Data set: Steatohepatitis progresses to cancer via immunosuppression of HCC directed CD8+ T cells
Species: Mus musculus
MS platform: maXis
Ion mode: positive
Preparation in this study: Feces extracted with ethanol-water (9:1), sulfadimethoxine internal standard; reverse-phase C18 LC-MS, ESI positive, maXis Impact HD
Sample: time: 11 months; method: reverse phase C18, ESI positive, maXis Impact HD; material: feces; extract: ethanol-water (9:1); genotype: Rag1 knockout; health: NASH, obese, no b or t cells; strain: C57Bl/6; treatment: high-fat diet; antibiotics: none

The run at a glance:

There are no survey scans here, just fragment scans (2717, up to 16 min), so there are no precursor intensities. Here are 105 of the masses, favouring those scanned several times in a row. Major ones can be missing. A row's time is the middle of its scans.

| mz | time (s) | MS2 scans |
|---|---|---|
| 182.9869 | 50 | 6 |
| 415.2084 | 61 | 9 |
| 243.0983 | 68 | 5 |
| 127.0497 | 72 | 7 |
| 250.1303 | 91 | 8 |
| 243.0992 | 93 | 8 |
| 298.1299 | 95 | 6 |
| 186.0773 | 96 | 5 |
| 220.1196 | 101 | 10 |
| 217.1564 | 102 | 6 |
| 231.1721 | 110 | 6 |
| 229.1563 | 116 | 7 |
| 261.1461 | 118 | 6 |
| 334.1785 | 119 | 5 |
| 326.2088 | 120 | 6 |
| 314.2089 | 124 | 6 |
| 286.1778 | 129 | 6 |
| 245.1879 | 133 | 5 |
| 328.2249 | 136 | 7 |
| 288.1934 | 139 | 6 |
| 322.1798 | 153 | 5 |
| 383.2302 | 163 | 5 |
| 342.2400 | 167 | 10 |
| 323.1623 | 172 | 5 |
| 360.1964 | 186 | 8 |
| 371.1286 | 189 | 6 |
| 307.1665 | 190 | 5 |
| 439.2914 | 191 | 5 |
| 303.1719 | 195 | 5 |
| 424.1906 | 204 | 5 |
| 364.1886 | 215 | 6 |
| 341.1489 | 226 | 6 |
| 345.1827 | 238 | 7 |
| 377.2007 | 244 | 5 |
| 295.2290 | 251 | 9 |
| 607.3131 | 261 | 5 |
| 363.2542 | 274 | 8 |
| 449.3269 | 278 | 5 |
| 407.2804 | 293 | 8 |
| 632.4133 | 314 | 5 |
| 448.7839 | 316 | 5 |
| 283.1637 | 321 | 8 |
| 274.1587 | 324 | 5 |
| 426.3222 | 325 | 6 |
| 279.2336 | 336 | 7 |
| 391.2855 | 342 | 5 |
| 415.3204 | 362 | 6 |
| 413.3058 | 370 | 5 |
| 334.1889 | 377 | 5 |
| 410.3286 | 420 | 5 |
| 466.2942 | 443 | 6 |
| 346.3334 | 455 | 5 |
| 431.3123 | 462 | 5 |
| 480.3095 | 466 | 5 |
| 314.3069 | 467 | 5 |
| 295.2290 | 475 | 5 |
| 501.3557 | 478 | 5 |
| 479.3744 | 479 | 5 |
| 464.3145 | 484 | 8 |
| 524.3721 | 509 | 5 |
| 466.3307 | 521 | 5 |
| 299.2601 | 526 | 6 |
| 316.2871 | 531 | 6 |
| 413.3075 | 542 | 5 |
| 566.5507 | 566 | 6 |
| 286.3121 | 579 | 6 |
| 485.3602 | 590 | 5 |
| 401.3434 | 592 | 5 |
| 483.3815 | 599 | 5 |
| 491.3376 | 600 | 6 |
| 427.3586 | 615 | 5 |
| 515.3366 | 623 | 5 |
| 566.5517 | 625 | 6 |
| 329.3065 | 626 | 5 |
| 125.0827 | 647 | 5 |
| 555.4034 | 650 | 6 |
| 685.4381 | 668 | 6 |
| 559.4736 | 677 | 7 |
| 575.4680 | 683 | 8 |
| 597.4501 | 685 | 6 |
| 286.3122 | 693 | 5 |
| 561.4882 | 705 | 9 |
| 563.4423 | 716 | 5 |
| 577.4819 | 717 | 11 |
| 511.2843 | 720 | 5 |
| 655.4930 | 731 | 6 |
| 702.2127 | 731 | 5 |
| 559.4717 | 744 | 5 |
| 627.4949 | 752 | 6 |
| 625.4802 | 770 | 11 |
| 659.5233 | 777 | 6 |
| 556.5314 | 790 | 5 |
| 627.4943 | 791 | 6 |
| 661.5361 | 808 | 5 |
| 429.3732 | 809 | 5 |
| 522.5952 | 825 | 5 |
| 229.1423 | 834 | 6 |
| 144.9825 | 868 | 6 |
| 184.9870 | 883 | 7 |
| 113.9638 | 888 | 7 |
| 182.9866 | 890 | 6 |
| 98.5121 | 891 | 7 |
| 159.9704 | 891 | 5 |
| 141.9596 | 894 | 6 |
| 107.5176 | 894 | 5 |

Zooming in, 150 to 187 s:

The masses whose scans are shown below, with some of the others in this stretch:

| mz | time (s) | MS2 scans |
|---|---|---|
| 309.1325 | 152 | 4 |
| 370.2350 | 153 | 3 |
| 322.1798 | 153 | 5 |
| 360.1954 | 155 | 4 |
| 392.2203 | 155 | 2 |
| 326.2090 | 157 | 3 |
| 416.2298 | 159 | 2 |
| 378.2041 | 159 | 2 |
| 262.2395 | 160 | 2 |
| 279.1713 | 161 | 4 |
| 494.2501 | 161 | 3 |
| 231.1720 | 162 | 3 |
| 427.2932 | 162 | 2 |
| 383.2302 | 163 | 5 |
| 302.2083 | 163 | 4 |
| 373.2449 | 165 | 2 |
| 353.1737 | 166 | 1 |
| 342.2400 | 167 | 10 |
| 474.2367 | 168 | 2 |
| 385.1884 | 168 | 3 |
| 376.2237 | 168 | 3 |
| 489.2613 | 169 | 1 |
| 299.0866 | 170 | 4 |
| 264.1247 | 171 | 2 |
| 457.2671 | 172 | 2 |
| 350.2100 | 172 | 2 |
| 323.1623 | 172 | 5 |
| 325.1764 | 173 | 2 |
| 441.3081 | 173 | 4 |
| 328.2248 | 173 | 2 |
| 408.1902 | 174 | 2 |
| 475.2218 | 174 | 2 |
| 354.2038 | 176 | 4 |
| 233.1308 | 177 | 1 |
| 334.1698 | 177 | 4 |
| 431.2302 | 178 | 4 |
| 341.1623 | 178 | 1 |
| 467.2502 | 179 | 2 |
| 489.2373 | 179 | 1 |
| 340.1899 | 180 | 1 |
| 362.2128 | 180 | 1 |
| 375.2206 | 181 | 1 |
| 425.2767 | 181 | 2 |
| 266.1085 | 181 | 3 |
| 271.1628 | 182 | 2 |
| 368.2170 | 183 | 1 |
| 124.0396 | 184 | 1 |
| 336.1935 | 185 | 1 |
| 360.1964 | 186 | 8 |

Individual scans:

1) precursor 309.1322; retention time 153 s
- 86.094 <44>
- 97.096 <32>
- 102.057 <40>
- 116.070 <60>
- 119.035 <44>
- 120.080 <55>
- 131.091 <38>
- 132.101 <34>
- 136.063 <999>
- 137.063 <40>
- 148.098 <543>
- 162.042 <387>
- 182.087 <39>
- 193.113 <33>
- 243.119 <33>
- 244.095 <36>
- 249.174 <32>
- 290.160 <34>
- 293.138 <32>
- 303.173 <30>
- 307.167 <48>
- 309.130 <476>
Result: Likely formula C12H16N6O4 ([M+H]+, ion C12H17N6O4+). Confidence 0.92.
Assigned peaks:
- 116.070 C5H10NO2+ (C7H7N5O2 lost)
- 120.080 C8H10N+ (C4H7N5O4 lost)
- 148.098 C6H14NO3+ (C6H3N5O lost)
- 162.042 C6H4N5O+ (C6H13NO3 lost)
- 309.130 precursor

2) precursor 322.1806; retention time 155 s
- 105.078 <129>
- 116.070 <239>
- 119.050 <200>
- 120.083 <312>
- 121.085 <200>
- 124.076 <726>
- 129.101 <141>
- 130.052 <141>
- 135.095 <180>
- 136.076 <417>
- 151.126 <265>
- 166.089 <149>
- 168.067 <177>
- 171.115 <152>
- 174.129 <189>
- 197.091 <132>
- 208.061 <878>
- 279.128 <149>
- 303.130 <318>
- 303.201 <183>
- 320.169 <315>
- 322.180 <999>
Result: Low-mass fragments fit 121.085 C5H13O3+, 116.070 C5H10NO2+. No confident formula. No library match.

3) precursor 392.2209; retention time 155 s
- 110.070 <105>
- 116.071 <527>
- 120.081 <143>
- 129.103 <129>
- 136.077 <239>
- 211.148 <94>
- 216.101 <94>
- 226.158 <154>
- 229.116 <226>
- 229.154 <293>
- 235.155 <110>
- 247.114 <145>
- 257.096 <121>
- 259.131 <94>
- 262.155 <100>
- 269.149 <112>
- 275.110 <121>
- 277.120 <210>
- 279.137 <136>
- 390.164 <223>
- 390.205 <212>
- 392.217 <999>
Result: Likely formula C20H29N3O5 ([M+H]+, ion C20H30N3O5+). This scan alone may not settle the call. Confidence 0.76.
Possible structures for C20H29N3O5 [M+H]+ (probability):
- Tyr-Pro-Ile, CCC(C)C(NC(=O)C1CCCN1C(=O)C(N)Cc1ccc(O)cc1)C(=O)O: 0.17
- Tyr-Pro-Leu, CC(C)CC(NC(=O)C1CCCN1C(=O)C(N)Cc1ccc(O)cc1)C(=O)O: 0.05
- Leu-Tyr-Pro, CC(C)CC(N)C(=O)NC(Cc1ccc(O)cc1)C(=O)N1CCCC1C(=O)O: 0.04
- Tyr-Leu-Pro, CC(C)CC(NC(=O)C(N)Cc1ccc(O)cc1)C(=O)N1CCCC1C(=O)O: 0.03
- Ile-Tyr-Pro, CCC(C)C(N)C(=O)NC(Cc1ccc(O)cc1)C(=O)N1CCCC1C(=O)O: 0.03
- other: 0.68
Assigned peaks:
- 110.070 C5H8N3+
- 116.071 C5H10NO2+
- 120.081 C8H10N+
- 129.103 C6H13N2O+
- 136.077 C8H10NO+
- 211.148 C16H19+ (C4H11N3O5 lost)
- 216.101 C13H14NO2+ (C7H16N2O3 lost)
- 226.158 C16H20N+ (C4H10N2O5 lost)
- 229.116 C10H17N2O4+ (C10H13NO lost)
- 229.154 C11H21N2O3+ (C9H9NO2 lost)
- 235.155 C11H23O5+ (C9H7N3 lost)
- 247.114 C18H15O+
- 262.155 C14H20N3O2+ (C6H10O3 lost)
- 269.149 C13H21N2O4+ (C7H9NO lost)
- 279.137 C19H19O2+
- 392.217 precursor

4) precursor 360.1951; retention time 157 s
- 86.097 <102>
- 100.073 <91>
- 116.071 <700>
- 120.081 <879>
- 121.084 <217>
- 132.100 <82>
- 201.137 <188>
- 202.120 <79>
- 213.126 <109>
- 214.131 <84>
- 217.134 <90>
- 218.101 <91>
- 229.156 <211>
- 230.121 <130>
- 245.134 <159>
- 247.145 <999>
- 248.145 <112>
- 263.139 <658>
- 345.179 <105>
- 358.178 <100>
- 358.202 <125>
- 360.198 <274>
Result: [M+H]+ of C19H25N3O4; a weak lead is Phe-Pro-Pro, NC(Cc1ccccc1)C(=O)N1CCCC1C(=O)N1CCCC1C(=O)O or something close to it. This scan alone may not settle the call. Confidence 0.56.
Assigned peaks:
- 86.097 C5H12N+
- 116.071 C5H10NO2+
- 120.081 C8H10N+
- 201.137 C13H17N2+ (C6H9NO4 lost)
- 213.126 C15H17O+ (C4H9N3O3 lost)
- 217.134 C13H17N2O+ (C6H9NO3 lost)
- 229.156 C11H21N2O3+ (C8H5NO lost)
- 247.145 C14H19N2O2+ (C5H7NO2 lost)
- 248.145 C18H18N+
- 263.139 C14H19N2O3+ (C5H7NO lost)

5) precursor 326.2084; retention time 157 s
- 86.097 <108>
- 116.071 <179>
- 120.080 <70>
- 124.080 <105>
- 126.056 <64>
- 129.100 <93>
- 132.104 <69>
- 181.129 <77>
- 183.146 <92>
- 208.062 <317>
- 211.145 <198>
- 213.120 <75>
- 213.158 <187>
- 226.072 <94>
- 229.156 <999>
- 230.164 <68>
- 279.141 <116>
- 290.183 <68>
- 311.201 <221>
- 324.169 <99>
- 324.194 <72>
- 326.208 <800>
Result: Likely formula C16H27N3O4 ([M+H]+, ion C16H28N3O4+). Confidence 0.95. Class: Polypeptides.
Possible structures for C16H27N3O4 [M+H]+ (probability):
- Pro-Pro-Ile, CCC(C)C(NC(=O)C1CCCN1C(=O)C1CCCN1)C(=O)O: 0.16
- Pro-Pro-Leu, CC(C)CC(NC(=O)C1CCCN1C(=O)C1CCCN1)C(=O)O: 0.03
- other: 0.81
Assigned peaks:
- 86.097 C5H12N+
- 116.071 C5H10NO2+
- 120.080 C8H10N+
- 126.056 C6H8NO2+
- 132.104 C6H14NO2+ (C10H14N2O2 lost)
- 211.145 C11H19N2O2+ (C5H9NO2 lost)
- 213.158 C11H21N2O2+ (C5H7NO2 lost)
- 229.156 C11H21N2O3+ (C5H7NO lost)
- 230.164 C14H20N3+
- 290.183 C16H24N3O2+ (2 H2O lost)
- 326.208 precursor

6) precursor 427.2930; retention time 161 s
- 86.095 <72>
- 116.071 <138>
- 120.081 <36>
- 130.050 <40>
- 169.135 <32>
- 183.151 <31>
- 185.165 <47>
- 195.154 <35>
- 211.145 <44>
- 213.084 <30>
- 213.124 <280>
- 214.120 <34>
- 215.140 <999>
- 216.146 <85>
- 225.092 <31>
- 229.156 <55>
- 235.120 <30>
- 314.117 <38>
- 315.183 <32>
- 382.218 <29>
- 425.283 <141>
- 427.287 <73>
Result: Likely formula C21H38N4O5 ([M+H]+, ion C21H39N4O5+). This scan alone may not settle the call. Confidence 0.82.
Assigned peaks:
- 86.095 C5H12N+
- 116.071 C5H10NO2+
- 185.165 C10H21N2O+
- 211.145 C11H19N2O2+
- 213.124 C10H17N2O3+
- 215.140 C10H19N2O3+
- 427.287 precursor

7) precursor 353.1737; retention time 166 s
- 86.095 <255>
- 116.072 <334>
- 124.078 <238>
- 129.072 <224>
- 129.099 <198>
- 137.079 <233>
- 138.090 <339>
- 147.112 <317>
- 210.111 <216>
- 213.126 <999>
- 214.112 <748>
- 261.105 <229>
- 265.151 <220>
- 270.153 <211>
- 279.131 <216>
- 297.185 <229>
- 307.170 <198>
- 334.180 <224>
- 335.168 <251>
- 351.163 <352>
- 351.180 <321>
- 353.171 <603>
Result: Losses from the precursor: CH2O2 to 307.170. Low-mass fragments fit 147.112 C6H15N2O2+, 86.095 C5H12N+. Commonly read as 86.095 (leucine or isoleucine immonium), though other structures fit. No confident formula. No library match.

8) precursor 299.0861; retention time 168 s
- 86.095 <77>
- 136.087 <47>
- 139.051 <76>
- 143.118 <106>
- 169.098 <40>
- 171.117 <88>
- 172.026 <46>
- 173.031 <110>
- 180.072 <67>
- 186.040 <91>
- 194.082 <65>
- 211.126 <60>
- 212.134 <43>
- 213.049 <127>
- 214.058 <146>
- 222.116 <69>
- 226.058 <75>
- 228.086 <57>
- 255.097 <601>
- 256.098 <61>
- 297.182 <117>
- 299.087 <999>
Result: Losses from the precursor: CO2 to 255.097. Low-mass fragments fit 86.095 C5H12N+. Tentative formulas, best first: C12H15N2O7+ 0.15. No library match.

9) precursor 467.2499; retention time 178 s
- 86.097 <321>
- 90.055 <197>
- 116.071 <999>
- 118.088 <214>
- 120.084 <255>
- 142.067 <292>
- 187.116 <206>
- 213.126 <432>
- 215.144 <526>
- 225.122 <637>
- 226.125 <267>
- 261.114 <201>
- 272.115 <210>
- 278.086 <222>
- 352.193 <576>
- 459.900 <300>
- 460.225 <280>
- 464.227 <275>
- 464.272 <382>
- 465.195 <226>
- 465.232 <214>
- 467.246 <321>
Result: C23H36FN4O3S+ fits the precursor's mass; [M+H]+ of C23H35FN4O3S. Structure not assigned.
Assigned peaks:
- 86.097 C5H12N+
- 90.055 C3H8NO2+
- 116.071 C5H10NO2+
- 120.084 C5H14NS+
- 187.116 C10H19OS+
- 225.122 C11H17N2O3+
- 261.114 C13H14FN4O+
- 278.086 C14H16NO3S+ (C9H20FN3 lost)
- 352.193 C19H30NO3S+ (C4H6FN3 lost)
- 467.246 precursor

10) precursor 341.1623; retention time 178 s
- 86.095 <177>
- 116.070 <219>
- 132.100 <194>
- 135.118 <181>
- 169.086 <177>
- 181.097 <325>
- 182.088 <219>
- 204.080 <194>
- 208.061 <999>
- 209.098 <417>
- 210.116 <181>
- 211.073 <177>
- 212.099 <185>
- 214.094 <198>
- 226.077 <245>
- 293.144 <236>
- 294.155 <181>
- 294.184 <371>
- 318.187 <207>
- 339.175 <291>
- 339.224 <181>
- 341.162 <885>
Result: Low-mass fragments fit 135.118 C10H15+, 116.070 C5H10NO2+, 86.095 C5H12N+. Commonly read as 86.095 (leucine or isoleucine immonium), though other structures fit. No confident formula. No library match.

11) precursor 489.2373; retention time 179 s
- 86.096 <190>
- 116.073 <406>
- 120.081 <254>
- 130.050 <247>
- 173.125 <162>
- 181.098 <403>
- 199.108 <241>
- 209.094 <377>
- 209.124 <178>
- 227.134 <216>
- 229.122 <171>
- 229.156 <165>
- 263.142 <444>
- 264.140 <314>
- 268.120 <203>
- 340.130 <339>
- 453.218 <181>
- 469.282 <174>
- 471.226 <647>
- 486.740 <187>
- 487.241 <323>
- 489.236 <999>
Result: Losses from the precursor: H2O to 471.226, 2 H2O to 453.218. Low-mass fragments fit 86.096 C5H12N+. Commonly read as 86.096 (leucine or isoleucine immonium), though other structures fit. No confident formula. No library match.

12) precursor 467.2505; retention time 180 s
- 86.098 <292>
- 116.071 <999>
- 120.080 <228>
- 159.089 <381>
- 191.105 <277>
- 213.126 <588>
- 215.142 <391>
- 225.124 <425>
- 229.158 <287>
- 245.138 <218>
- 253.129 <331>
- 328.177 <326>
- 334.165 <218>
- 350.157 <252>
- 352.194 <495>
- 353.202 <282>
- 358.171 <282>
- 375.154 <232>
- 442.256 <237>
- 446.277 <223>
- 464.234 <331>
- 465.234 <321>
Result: Low-mass fragments fit 116.071 C5H10NO2+. No confident formula. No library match.

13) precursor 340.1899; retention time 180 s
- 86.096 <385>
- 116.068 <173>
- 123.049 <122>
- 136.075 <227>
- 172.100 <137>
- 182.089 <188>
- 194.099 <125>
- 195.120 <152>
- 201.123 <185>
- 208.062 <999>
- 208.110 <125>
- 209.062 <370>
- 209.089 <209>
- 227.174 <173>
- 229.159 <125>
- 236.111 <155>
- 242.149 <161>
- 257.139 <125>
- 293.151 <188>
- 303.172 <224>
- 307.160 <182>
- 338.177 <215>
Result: Ion formula probably C16H26N3O5+. This spectrum alone may not be enough to confirm it. Confidence 0.63.
Assigned peaks:
- 86.096 C5H12N+
- 136.075 C8H10NO+
- 201.123 C9H17N2O3+ (C7H9NO2 lost)
- 208.062 C10H10NO4+ (C6H16N2O lost)
- 227.174 C12H23N2O2+ (C4H3NO3 lost)
- 242.149 C11H20N3O3+ (C5H6O2 lost)
- 257.139 C13H21O5+ (C3H5N3 lost)
- 293.151 C15H21N2O4+ (CH5NO lost)

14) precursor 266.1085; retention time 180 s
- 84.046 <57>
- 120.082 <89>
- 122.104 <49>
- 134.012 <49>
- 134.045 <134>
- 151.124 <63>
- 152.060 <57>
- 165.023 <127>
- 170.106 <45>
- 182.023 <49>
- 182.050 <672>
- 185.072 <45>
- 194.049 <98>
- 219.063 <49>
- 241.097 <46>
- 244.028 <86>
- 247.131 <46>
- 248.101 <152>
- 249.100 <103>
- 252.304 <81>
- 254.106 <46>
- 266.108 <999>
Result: [M+H]+ of C11H15N5OS; best candidate, uncertain: CSc1nc(NCC=C(C)CO)c2[nH]cnc2n1. Confidence 0.68.
Possible structures for C11H15N5OS [M+H]+ (probability):
- CSc1nc(NCC=C(C)CO)c2[nH]cnc2n1: 0.68
- other: 0.32
Assigned peaks:
- 84.046 C4H6NO+ (C7H10N4S lost)
- 120.082 C8H10N+ (C3H6N4OS lost)
- 134.045 C5H4N5+ (C6H12OS lost)
- 151.124 C9H15N2+ (C2HN3OS lost)
- 165.023 C6H5N4S+ (C5H11NO lost)
- 182.050 C6H8N5S+ (C5H8O lost)
- 194.049 C7H8N5S+ (C4H8O lost)
- 266.108 precursor

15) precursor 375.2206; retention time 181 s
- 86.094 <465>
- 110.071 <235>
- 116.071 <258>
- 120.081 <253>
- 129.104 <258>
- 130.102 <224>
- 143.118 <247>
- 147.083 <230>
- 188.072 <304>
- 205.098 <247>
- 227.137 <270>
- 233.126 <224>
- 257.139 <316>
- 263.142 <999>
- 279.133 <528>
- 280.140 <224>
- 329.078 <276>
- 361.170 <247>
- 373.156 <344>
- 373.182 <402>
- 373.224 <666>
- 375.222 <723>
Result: Ion formula probably C16H31N4O6+. This spectrum alone may not be enough to confirm it. Confidence 0.70.
Assigned peaks:
- 110.071 C5H8N3+
- 116.071 C5H10NO2+
- 120.081 C8H10N+
- 129.104 C6H13N2O+
- 143.118 C7H15N2O+
- 188.072 C11H10NO2+
- 205.098 C11H13N2O2+
- 263.142 C14H19N2O3+
- 279.133 C14H19N2O4+
- 375.222 precursor

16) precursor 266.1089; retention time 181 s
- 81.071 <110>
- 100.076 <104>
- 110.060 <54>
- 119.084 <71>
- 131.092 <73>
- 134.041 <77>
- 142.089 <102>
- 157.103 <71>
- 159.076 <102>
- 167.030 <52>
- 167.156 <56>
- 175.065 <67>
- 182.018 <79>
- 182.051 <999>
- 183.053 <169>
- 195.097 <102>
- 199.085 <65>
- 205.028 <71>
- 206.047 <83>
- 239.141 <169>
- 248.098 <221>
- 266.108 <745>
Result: Losses from the precursor: H2O to 248.098. Low-mass fragments fit 81.071 C6H9+. No confident formula. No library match.

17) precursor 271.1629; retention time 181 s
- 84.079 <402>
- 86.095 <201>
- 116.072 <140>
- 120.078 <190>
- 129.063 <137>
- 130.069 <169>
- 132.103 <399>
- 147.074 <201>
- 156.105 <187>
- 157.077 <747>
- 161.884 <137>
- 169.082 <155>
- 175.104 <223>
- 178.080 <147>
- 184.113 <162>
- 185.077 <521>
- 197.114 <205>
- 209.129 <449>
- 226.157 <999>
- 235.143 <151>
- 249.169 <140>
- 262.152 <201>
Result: Losses from the precursor: 2 H2O to 235.143. Low-mass fragments fit 116.072 C5H10NO2+, 86.095 C5H12N+, 84.079 C5H10N+. Commonly read as 86.095 (leucine or isoleucine immonium), 84.079 (lysine or pipecolate immonium), though other structures fit. No confident formula. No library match.

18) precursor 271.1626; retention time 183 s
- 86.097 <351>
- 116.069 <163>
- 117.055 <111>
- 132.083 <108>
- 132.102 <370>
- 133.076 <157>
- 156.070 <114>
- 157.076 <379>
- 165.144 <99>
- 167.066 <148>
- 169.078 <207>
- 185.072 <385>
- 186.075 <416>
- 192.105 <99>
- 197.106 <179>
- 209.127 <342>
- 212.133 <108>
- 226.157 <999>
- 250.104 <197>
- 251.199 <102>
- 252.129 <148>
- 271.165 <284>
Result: Low-mass fragments fit 117.055 C5H9O3+, 116.069 C5H10NO2+, 86.097 C5H12N+. Commonly read as 86.097 (leucine or isoleucine immonium), though other structures fit. No confident formula. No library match.

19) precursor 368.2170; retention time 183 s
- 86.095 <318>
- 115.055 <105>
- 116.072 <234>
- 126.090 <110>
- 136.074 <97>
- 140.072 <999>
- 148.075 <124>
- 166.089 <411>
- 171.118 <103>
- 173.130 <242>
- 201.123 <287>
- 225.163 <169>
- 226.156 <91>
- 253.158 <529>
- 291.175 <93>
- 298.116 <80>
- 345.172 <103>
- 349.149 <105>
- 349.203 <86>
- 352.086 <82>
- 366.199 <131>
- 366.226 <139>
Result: Ion formula probably C18H30N3O5+. This scan alone may not settle the call. Confidence 0.80.
Assigned peaks:
- 86.095 C5H12N+
- 115.055 C9H7+
- 116.072 C5H10NO2+
- 126.090 C7H12NO+
- 140.072 C7H10NO2+
- 148.075 C9H10NO+
- 171.118 C13H15+ (C5H15N3O5 lost)
- 173.130 C8H17N2O2+ (C10H13NO3 lost)
- 201.123 C9H17N2O3+ (C9H13NO2 lost)
- 225.163 C17H21+
- 226.156 C11H20N3O2+ (C7H10O3 lost)

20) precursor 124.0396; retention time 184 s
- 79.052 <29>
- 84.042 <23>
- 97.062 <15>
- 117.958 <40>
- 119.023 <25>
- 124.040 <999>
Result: Ion formula probably C6H6NO2+.

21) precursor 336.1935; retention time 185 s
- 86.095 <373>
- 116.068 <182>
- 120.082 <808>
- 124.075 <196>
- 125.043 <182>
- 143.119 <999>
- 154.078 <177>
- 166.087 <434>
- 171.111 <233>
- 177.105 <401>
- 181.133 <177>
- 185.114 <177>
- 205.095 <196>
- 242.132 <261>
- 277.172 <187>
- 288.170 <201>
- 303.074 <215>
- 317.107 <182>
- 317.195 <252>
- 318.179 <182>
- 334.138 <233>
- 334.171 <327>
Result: Ion formula probably C17H26N3O4+. Confidence 0.58.
Possible structures for C17H25N3O4 [M+H]+ (probability):
- Gly-Leu-Phe, CC(C)CC(NC(=O)CN)C(=O)NC(Cc1ccccc1)C(=O)O: 0.21
- Leu-Gly-Phe, CC(C)CC(N)C(=O)NCC(=O)NC(Cc1ccccc1)C(=O)O: 0.08
- other: 0.71
Assigned peaks:
- 86.095 C5H12N+
- 120.082 C8H10N+
- 124.075 C7H10NO+
- 143.119 C7H15N2O+ (C10H11NO3 lost)
- 166.087 C9H12NO2+ (C8H14N2O2 lost)
- 171.111 C8H15N2O2+ (C9H11NO2 lost)
- 181.133 C10H17N2O+ (C7H9NO3 lost)
- 288.170 C16H22N3O2+ (CH4O2 lost)
- 318.179 C17H24N3O3+ (H2O lost)

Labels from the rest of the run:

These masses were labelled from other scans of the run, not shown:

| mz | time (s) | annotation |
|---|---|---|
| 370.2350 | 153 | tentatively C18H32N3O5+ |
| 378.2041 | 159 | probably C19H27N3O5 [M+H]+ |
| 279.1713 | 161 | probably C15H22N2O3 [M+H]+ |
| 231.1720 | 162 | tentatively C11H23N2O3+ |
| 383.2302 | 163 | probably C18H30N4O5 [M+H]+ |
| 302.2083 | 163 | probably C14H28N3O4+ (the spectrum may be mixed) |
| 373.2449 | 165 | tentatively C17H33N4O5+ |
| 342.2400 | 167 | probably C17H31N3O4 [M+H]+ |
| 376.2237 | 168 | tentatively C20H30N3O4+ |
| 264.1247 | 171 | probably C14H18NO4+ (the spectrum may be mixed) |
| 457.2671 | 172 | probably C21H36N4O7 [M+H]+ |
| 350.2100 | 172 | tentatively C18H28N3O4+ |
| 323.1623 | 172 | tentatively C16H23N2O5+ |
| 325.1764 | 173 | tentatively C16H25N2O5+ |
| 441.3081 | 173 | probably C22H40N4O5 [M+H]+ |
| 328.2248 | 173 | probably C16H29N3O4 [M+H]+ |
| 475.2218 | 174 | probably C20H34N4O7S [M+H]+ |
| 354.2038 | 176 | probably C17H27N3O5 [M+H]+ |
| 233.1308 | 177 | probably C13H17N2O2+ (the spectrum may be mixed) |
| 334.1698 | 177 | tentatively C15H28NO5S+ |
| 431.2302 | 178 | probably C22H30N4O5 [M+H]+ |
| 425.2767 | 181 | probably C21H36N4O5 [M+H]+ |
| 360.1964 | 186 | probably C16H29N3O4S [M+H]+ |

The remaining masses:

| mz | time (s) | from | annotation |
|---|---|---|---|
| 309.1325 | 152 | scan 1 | probably C12H16N6O4 [M+H]+ |
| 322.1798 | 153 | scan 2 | unknown |
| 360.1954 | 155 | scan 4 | tentatively Phe-Pro-Pro or an isomer, C19H25N3O4 [M+H]+ |
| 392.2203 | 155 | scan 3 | probably C20H29N3O5 [M+H]+ |
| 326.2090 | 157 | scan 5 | probably C16H27N3O4 [M+H]+ |
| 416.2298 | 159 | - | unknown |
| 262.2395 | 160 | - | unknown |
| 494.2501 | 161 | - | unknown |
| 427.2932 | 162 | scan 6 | probably C21H38N4O5 [M+H]+ |
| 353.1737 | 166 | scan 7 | unknown |
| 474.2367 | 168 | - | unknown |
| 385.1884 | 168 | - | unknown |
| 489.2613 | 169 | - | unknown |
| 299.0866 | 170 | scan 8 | unknown |
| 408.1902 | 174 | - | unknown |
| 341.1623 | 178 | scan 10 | unknown |
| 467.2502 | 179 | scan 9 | probably C23H35FN4O3S [M+H]+ |
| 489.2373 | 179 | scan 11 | unknown |
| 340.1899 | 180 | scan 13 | tentatively C16H26N3O5+ |
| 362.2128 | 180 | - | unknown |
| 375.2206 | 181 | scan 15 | tentatively C16H31N4O6+ |
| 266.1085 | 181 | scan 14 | tentatively CSc1nc(NCC=C(C)CO)c2[nH]cnc2n1, C11H15N5OS [M+H]+ |
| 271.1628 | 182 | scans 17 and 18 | unknown |
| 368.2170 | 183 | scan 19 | tentatively C18H30N3O5+ |
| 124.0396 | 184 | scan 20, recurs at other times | tentatively C6H6NO2+ (perhaps background, or a peak's tail) |
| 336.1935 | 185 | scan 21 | tentatively C17H26N3O4+ |